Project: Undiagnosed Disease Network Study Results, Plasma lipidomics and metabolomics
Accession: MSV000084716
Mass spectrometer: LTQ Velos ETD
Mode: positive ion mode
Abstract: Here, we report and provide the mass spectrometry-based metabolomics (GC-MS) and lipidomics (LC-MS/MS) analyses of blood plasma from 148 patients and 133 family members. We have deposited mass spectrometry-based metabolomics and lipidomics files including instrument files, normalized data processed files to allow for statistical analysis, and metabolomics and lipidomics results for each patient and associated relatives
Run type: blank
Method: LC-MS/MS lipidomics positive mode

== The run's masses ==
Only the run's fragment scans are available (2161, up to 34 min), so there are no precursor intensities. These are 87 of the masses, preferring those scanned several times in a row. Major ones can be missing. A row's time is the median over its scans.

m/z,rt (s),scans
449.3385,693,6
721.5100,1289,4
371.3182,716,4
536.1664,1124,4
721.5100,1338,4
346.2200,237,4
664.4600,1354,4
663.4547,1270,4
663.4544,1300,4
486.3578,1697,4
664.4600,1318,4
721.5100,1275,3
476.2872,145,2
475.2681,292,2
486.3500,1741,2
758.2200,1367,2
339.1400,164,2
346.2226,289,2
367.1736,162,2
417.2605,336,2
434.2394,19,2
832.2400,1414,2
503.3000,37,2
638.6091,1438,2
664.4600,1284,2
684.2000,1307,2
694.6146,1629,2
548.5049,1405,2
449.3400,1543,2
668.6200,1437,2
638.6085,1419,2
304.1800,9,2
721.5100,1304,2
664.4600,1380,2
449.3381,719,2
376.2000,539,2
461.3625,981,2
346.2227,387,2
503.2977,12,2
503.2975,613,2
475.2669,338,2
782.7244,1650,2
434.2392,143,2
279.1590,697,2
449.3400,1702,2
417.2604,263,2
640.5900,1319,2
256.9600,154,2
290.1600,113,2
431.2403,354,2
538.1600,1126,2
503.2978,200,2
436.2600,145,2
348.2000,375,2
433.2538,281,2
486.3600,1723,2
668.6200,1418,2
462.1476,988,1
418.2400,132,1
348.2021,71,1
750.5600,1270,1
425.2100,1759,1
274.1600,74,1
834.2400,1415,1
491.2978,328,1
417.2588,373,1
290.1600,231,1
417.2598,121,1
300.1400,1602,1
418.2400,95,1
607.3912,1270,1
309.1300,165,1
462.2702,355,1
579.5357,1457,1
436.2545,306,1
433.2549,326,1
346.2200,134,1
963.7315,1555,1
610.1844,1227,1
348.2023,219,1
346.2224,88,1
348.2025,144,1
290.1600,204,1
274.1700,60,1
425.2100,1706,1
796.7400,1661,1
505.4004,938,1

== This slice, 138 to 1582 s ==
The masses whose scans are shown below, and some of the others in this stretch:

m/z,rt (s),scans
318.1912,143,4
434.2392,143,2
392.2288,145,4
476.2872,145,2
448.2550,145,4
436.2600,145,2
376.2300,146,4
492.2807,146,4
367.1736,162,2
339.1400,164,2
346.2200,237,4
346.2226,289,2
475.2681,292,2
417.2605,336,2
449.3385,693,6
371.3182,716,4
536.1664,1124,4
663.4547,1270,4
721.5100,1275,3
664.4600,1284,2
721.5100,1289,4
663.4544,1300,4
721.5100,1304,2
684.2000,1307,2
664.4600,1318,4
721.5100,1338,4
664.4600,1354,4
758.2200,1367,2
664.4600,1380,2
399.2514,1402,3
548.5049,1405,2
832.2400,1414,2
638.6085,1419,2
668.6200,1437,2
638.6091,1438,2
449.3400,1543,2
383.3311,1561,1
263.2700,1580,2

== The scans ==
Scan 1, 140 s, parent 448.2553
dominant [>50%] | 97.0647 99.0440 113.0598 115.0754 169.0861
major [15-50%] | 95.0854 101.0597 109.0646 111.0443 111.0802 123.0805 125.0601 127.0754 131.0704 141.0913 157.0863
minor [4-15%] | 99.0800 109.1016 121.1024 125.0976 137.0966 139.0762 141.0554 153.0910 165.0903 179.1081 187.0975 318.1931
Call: Tentative composition C21H38NO9+.
Peak formulas, by exact mass:
- 187.0975: C9H15O4+
- 169.0861: C9H13O3+
- 165.0903: C10H13O2+
- 157.0863: C8H13O3+
- 153.0910: C9H13O2+
- 141.0913: C8H13O2+
- 141.0554: C7H9O3+
- 139.0762: C8H11O2+
- 137.0966: C9H13O+
- 131.0704: C6H11O3+
- 127.0754: C7H11O2+
- 125.0601: C7H9O2+
- 123.0805: C8H11O+
- 115.0754: C6H11O2+
- 113.0598: C6H9O2+
- 111.0802: C7H11O+
- 111.0443: C6H7O2+
- 109.1016: C8H13+
- 109.0646: C7H9O+
- 101.0597: C5H9O2+
- 99.0800: C6H11O+
- 99.0440: C5H7O2+
- 97.0647: C6H9O+
- 95.0854: C7H11+

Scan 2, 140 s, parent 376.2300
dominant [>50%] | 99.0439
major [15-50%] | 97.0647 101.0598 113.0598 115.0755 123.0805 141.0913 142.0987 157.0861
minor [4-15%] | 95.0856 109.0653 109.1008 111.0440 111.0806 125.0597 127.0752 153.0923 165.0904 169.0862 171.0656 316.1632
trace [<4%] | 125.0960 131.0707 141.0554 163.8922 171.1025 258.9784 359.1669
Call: Formula candidates: C16H35NNaO7+ 0.80. The first would be C16H35NO7 as [M+Na]+. Under C16H35NNaO7+: fragment formulas: 171.0656 C8H11O4+, 169.0862 C9H13O3+, 165.0904 C10H13O2+, 157.0861 C8H13O3+, 141.0913 C8H13O2+, 127.0752 C7H11O2+, 125.0597 C7H9O2+, 123.0805 C8H11O+, 115.0755 C6H11O2+, 113.0598 C6H9O2+, 111.0806 C7H11O+, 111.0440 C6H7O2+, 109.1008 C8H13+, 109.0653 C7H9O+, 101.0598 C5H9O2+, 99.0439 C5H7O2+, 97.0647 C6H9O+, 95.0856 C7H11+. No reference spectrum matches.

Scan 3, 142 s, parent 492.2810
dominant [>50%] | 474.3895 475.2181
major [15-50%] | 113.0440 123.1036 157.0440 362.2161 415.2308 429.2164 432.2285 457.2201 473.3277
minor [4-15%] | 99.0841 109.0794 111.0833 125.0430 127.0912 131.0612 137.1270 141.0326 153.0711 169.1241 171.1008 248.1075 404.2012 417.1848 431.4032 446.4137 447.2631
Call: Ion formula C23H42NO10+; adduct and structure open. This scan alone may not settle the call.

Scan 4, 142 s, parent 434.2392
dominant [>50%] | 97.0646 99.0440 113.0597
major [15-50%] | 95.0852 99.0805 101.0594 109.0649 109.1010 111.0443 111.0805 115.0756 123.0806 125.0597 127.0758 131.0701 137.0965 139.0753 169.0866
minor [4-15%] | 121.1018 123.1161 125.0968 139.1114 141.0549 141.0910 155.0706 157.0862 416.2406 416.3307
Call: Tentative composition C20H36NO9+.
Peak formulas, by exact mass:
- 169.0866: C9H13O3+
- 157.0862: C8H13O3+
- 155.0706: C8H11O3+
- 141.0910: C8H13O2+
- 141.0549: C7H9O3+
- 139.1114: C9H15O+
- 139.0753: C8H11O2+
- 137.0965: C9H13O+
- 131.0701: C6H11O3+
- 127.0758: C7H11O2+
- 125.0968: C8H13O+
- 125.0597: C7H9O2+
- 123.1161: C9H15+
- 123.0806: C8H11O+
- 121.1018: C9H13+
- 115.0756: C6H11O2+
- 113.0597: C6H9O2+
- 111.0805: C7H11O+
- 111.0443: C6H7O2+
- 109.1010: C8H13+
- 109.0649: C7H9O+
- 101.0594: C5H9O2+
- 99.0805: C6H11O+
- 99.0440: C5H7O2+
- 97.0646: C6H9O+
- 95.0852: C7H11+

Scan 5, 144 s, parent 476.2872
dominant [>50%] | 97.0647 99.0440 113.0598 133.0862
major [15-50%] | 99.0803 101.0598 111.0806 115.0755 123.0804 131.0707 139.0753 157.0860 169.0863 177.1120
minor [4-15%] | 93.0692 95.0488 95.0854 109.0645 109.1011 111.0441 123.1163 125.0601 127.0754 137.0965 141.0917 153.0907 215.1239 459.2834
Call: Tentative composition C23H42NO9+.
Peak formulas, by exact mass:
- 177.1120: C8H17O4+
- 169.0863: C9H13O3+
- 157.0860: C8H13O3+
- 153.0907: C9H13O2+
- 141.0917: C8H13O2+
- 139.0753: C8H11O2+
- 137.0965: C9H13O+
- 133.0862: C6H13O3+
- 131.0707: C6H11O3+
- 127.0754: C7H11O2+
- 125.0601: C7H9O2+
- 123.1163: C9H15+
- 123.0804: C8H11O+
- 115.0755: C6H11O2+
- 113.0598: C6H9O2+
- 111.0806: C7H11O+
- 111.0441: C6H7O2+
- 109.1011: C8H13+
- 109.0645: C7H9O+
- 101.0598: C5H9O2+
- 99.0803: C6H11O+
- 99.0440: C5H7O2+
- 97.0647: C6H9O+
- 95.0854: C7H11+
- 95.0488: C6H7O+
- 93.0692: C7H9+

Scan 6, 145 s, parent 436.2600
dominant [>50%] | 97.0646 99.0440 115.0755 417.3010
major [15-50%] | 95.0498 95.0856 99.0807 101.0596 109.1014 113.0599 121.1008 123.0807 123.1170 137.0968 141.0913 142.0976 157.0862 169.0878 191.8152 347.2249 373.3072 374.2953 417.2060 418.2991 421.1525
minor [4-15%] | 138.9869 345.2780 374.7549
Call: Low-mass fragments fit 157.0862 C8H13O3+, 142.0976 C6H12N3O+, 141.0913 C8H13O2+, 137.0968 C9H13O+, 123.1170 C9H15+, 123.0807 C8H11O+, 121.1008 C9H13+, 115.0755 C6H11O2+, 113.0599 C6H9O2+, 109.1014 C8H13+, 101.0596 C5H9O2+, 99.0807 C6H11O+, 99.0440 C5H7O2+, 97.0646 C6H9O+, 95.0856 C7H11+, 95.0498 C6H7O+. Formula candidates: C26H34N3O3+ 0.40. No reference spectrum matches.

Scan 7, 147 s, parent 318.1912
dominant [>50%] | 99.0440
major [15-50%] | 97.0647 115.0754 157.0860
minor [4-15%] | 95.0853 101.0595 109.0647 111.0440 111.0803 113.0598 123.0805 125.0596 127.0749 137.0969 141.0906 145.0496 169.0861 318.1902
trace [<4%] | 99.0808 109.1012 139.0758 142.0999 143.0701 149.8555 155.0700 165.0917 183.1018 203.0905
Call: Likely formula C15H24O6 ([M+NH4]+, ion C15H28NO6+).
Peak formulas, by exact mass:
- 318.1902: precursor
- 169.0861: C9H13O3+
- 157.0860: C8H13O3+
- 145.0496: C6H9O4+
- 141.0906: C8H13O2+
- 137.0969: C9H13O+
- 127.0749: C7H11O2+
- 125.0596: C7H9O2+
- 123.0805: C8H11O+
- 115.0754: C6H11O2+
- 113.0598: C6H9O2+
- 111.0803: C7H11O+
- 111.0440: C6H7O2+
- 109.0647: C7H9O+
- 101.0595: C5H9O2+
- 99.0440: C5H7O2+
- 97.0647: C6H9O+
- 95.0853: C7H11+
Candidates for C15H24O6 [M+NH4]+, with the chance of each:
- CC=COC1C(C2COC(C)(C)O2)OC2OC(C)(C)OC21 (0.11)
- none of these (0.89)

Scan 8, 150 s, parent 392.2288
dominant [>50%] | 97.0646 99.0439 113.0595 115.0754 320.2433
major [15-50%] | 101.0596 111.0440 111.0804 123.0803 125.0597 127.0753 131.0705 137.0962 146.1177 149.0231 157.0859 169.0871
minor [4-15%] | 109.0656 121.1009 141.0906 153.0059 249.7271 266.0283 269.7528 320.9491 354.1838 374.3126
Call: Tentative composition C18H34NO8+.
Peak formulas, by exact mass:
- 320.2433: C16H34NO5+ loss of C2O3
- 157.0859: C8H13O3+
- 149.0231: C8H5O3+
- 141.0906: C8H13O2+
- 137.0962: C9H13O+
- 131.0705: C6H11O3+
- 127.0753: C7H11O2+
- 125.0597: C7H9O2+
- 123.0803: C8H11O+
- 121.1009: C9H13+
- 115.0754: C6H11O2+
- 113.0595: C6H9O2+
- 111.0804: C7H11O+
- 111.0440: C6H7O2+
- 109.0656: C7H9O+
- 101.0596: C5H9O2+
- 99.0439: C5H7O2+
- 97.0646: C6H9O+

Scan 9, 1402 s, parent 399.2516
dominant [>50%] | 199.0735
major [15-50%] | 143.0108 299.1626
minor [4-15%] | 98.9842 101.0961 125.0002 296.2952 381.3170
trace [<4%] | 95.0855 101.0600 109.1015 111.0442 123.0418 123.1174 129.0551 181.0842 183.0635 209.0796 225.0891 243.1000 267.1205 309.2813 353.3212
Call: Level 3: C18H39O7P | [M+H]+ | Tri(butoxyethyl)phosphate or isomer | CCCCOCCOP(=O)(OCCOCCCC)OCCOCCCC.
Peak formulas, by exact mass:
- 299.1626: C12H28O6P+
- 243.1000: C8H20O6P+
- 225.0891: C8H18O5P+
- 199.0735: C6H16O5P+
- 143.0108: C2H8O5P+
- 125.0002: C2H6O4P+
- 101.0961: C6H13O+
- 98.9842: H4O4P+

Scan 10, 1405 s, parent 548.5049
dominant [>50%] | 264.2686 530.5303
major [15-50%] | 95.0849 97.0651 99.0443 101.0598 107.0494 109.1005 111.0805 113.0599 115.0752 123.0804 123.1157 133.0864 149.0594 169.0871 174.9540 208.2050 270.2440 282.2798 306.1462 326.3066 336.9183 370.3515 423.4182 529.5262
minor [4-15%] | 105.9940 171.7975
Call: ceramide; Cer 18:1;O2/17:2; C35H65NO3; [M+H]+.
Peak formulas, by exact mass:
- 326.3066: C20H40NO2+
- 282.2798: C18H36NO+
- 270.2440: C16H32NO2+
- 264.2686: C18H34N+
- 149.0594: C9H9O2+
- 123.0804: C8H11O+
- 115.0752: C6H11O2+
- 113.0599: C6H9O2+
- 111.0805: C7H11O+
- 109.1005: C8H13+
- 107.0494: C7H7O+
- 101.0598: C5H9O2+
- 99.0443: C5H7O2+
- 97.0651: C6H9O+
- 95.0849: C7H11+

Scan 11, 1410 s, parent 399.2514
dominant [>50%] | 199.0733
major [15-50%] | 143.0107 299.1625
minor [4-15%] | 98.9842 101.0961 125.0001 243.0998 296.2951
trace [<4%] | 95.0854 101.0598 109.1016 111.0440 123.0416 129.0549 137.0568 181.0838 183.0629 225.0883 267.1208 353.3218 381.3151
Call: Level 3: C18H39O7P | [M+H]+ | Tri(butoxyethyl)phosphate or isomer | CCCCOCCOP(=O)(OCCOCCCC)OCCOCCCC.
Peak formulas, by exact mass:
- 299.1625: C12H28O6P+
- 243.0998: C8H20O6P+
- 225.0883: C8H18O5P+
- 199.0733: C6H16O5P+
- 143.0107: C2H8O5P+
- 125.0001: C2H6O4P+
- 101.0961: C6H13O+
- 98.9842: H4O4P+

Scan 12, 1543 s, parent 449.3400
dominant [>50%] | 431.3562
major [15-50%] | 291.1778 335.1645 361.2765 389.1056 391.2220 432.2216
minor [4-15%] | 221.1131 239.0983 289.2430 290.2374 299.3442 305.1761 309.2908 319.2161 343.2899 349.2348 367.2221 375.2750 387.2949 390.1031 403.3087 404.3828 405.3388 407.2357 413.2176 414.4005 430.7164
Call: Tentative composition C26H45N2O4+. This scan alone may not settle the call.

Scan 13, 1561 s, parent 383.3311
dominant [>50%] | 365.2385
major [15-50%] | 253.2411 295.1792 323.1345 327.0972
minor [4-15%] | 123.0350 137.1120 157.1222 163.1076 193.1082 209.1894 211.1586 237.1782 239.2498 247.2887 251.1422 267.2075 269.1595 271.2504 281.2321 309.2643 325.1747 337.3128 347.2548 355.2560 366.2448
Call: Low-mass fragments fit 163.1076 C6H15N2O3+, 157.1222 C9H17O2+. Formula: undetermined. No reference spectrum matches.

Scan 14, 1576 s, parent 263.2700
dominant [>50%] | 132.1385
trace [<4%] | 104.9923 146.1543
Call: Tentative composition C14H35N2O2+.
Peak formulas, by exact mass:
- 132.1385: C7H18NO+

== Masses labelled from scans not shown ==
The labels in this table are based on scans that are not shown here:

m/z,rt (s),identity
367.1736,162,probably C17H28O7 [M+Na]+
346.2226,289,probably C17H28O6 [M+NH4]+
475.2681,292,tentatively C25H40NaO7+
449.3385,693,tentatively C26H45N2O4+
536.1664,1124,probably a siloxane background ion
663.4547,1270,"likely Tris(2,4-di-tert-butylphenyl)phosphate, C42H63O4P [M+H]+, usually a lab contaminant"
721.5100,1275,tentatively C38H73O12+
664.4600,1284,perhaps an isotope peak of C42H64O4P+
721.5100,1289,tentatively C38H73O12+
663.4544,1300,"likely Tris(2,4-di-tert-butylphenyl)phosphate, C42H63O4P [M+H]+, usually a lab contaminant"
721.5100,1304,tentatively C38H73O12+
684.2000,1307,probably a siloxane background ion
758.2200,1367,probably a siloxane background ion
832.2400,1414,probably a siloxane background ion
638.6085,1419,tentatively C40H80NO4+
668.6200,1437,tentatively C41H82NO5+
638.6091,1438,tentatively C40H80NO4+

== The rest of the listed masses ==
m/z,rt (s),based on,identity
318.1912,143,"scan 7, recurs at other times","probably C15H24O6 [M+NH4]+ (perhaps background, or a peak's tail)"
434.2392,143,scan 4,tentatively C20H36NO9+
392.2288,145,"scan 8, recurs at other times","tentatively C18H34NO8+ (perhaps background, or a peak's tail)"
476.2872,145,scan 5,tentatively C23H42NO9+
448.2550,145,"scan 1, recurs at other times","tentatively C21H38NO9+ (perhaps background, or a peak's tail)"
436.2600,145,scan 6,no label
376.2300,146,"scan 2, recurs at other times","no label (perhaps background, or a peak's tail)"
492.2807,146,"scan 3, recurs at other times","probably C23H42NO10+ (perhaps background, or a peak's tail)"
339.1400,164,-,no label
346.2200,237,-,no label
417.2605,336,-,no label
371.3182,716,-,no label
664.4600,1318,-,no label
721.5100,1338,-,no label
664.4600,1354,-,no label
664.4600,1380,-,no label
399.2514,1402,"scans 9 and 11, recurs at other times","tentatively Tri(butoxyethyl)phosphate or an isomer, C18H39O7P [M+H]+, usually a lab contaminant (perhaps background, or a peak's tail)"
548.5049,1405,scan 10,"Cer 18:1;O2/17:2, C35H65NO3 [M+H]+"
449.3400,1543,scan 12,tentatively C26H45N2O4+
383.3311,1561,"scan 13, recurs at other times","no label (perhaps background, or a peak's tail)"
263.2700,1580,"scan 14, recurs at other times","tentatively C14H35N2O2+ (perhaps background, or a peak's tail)"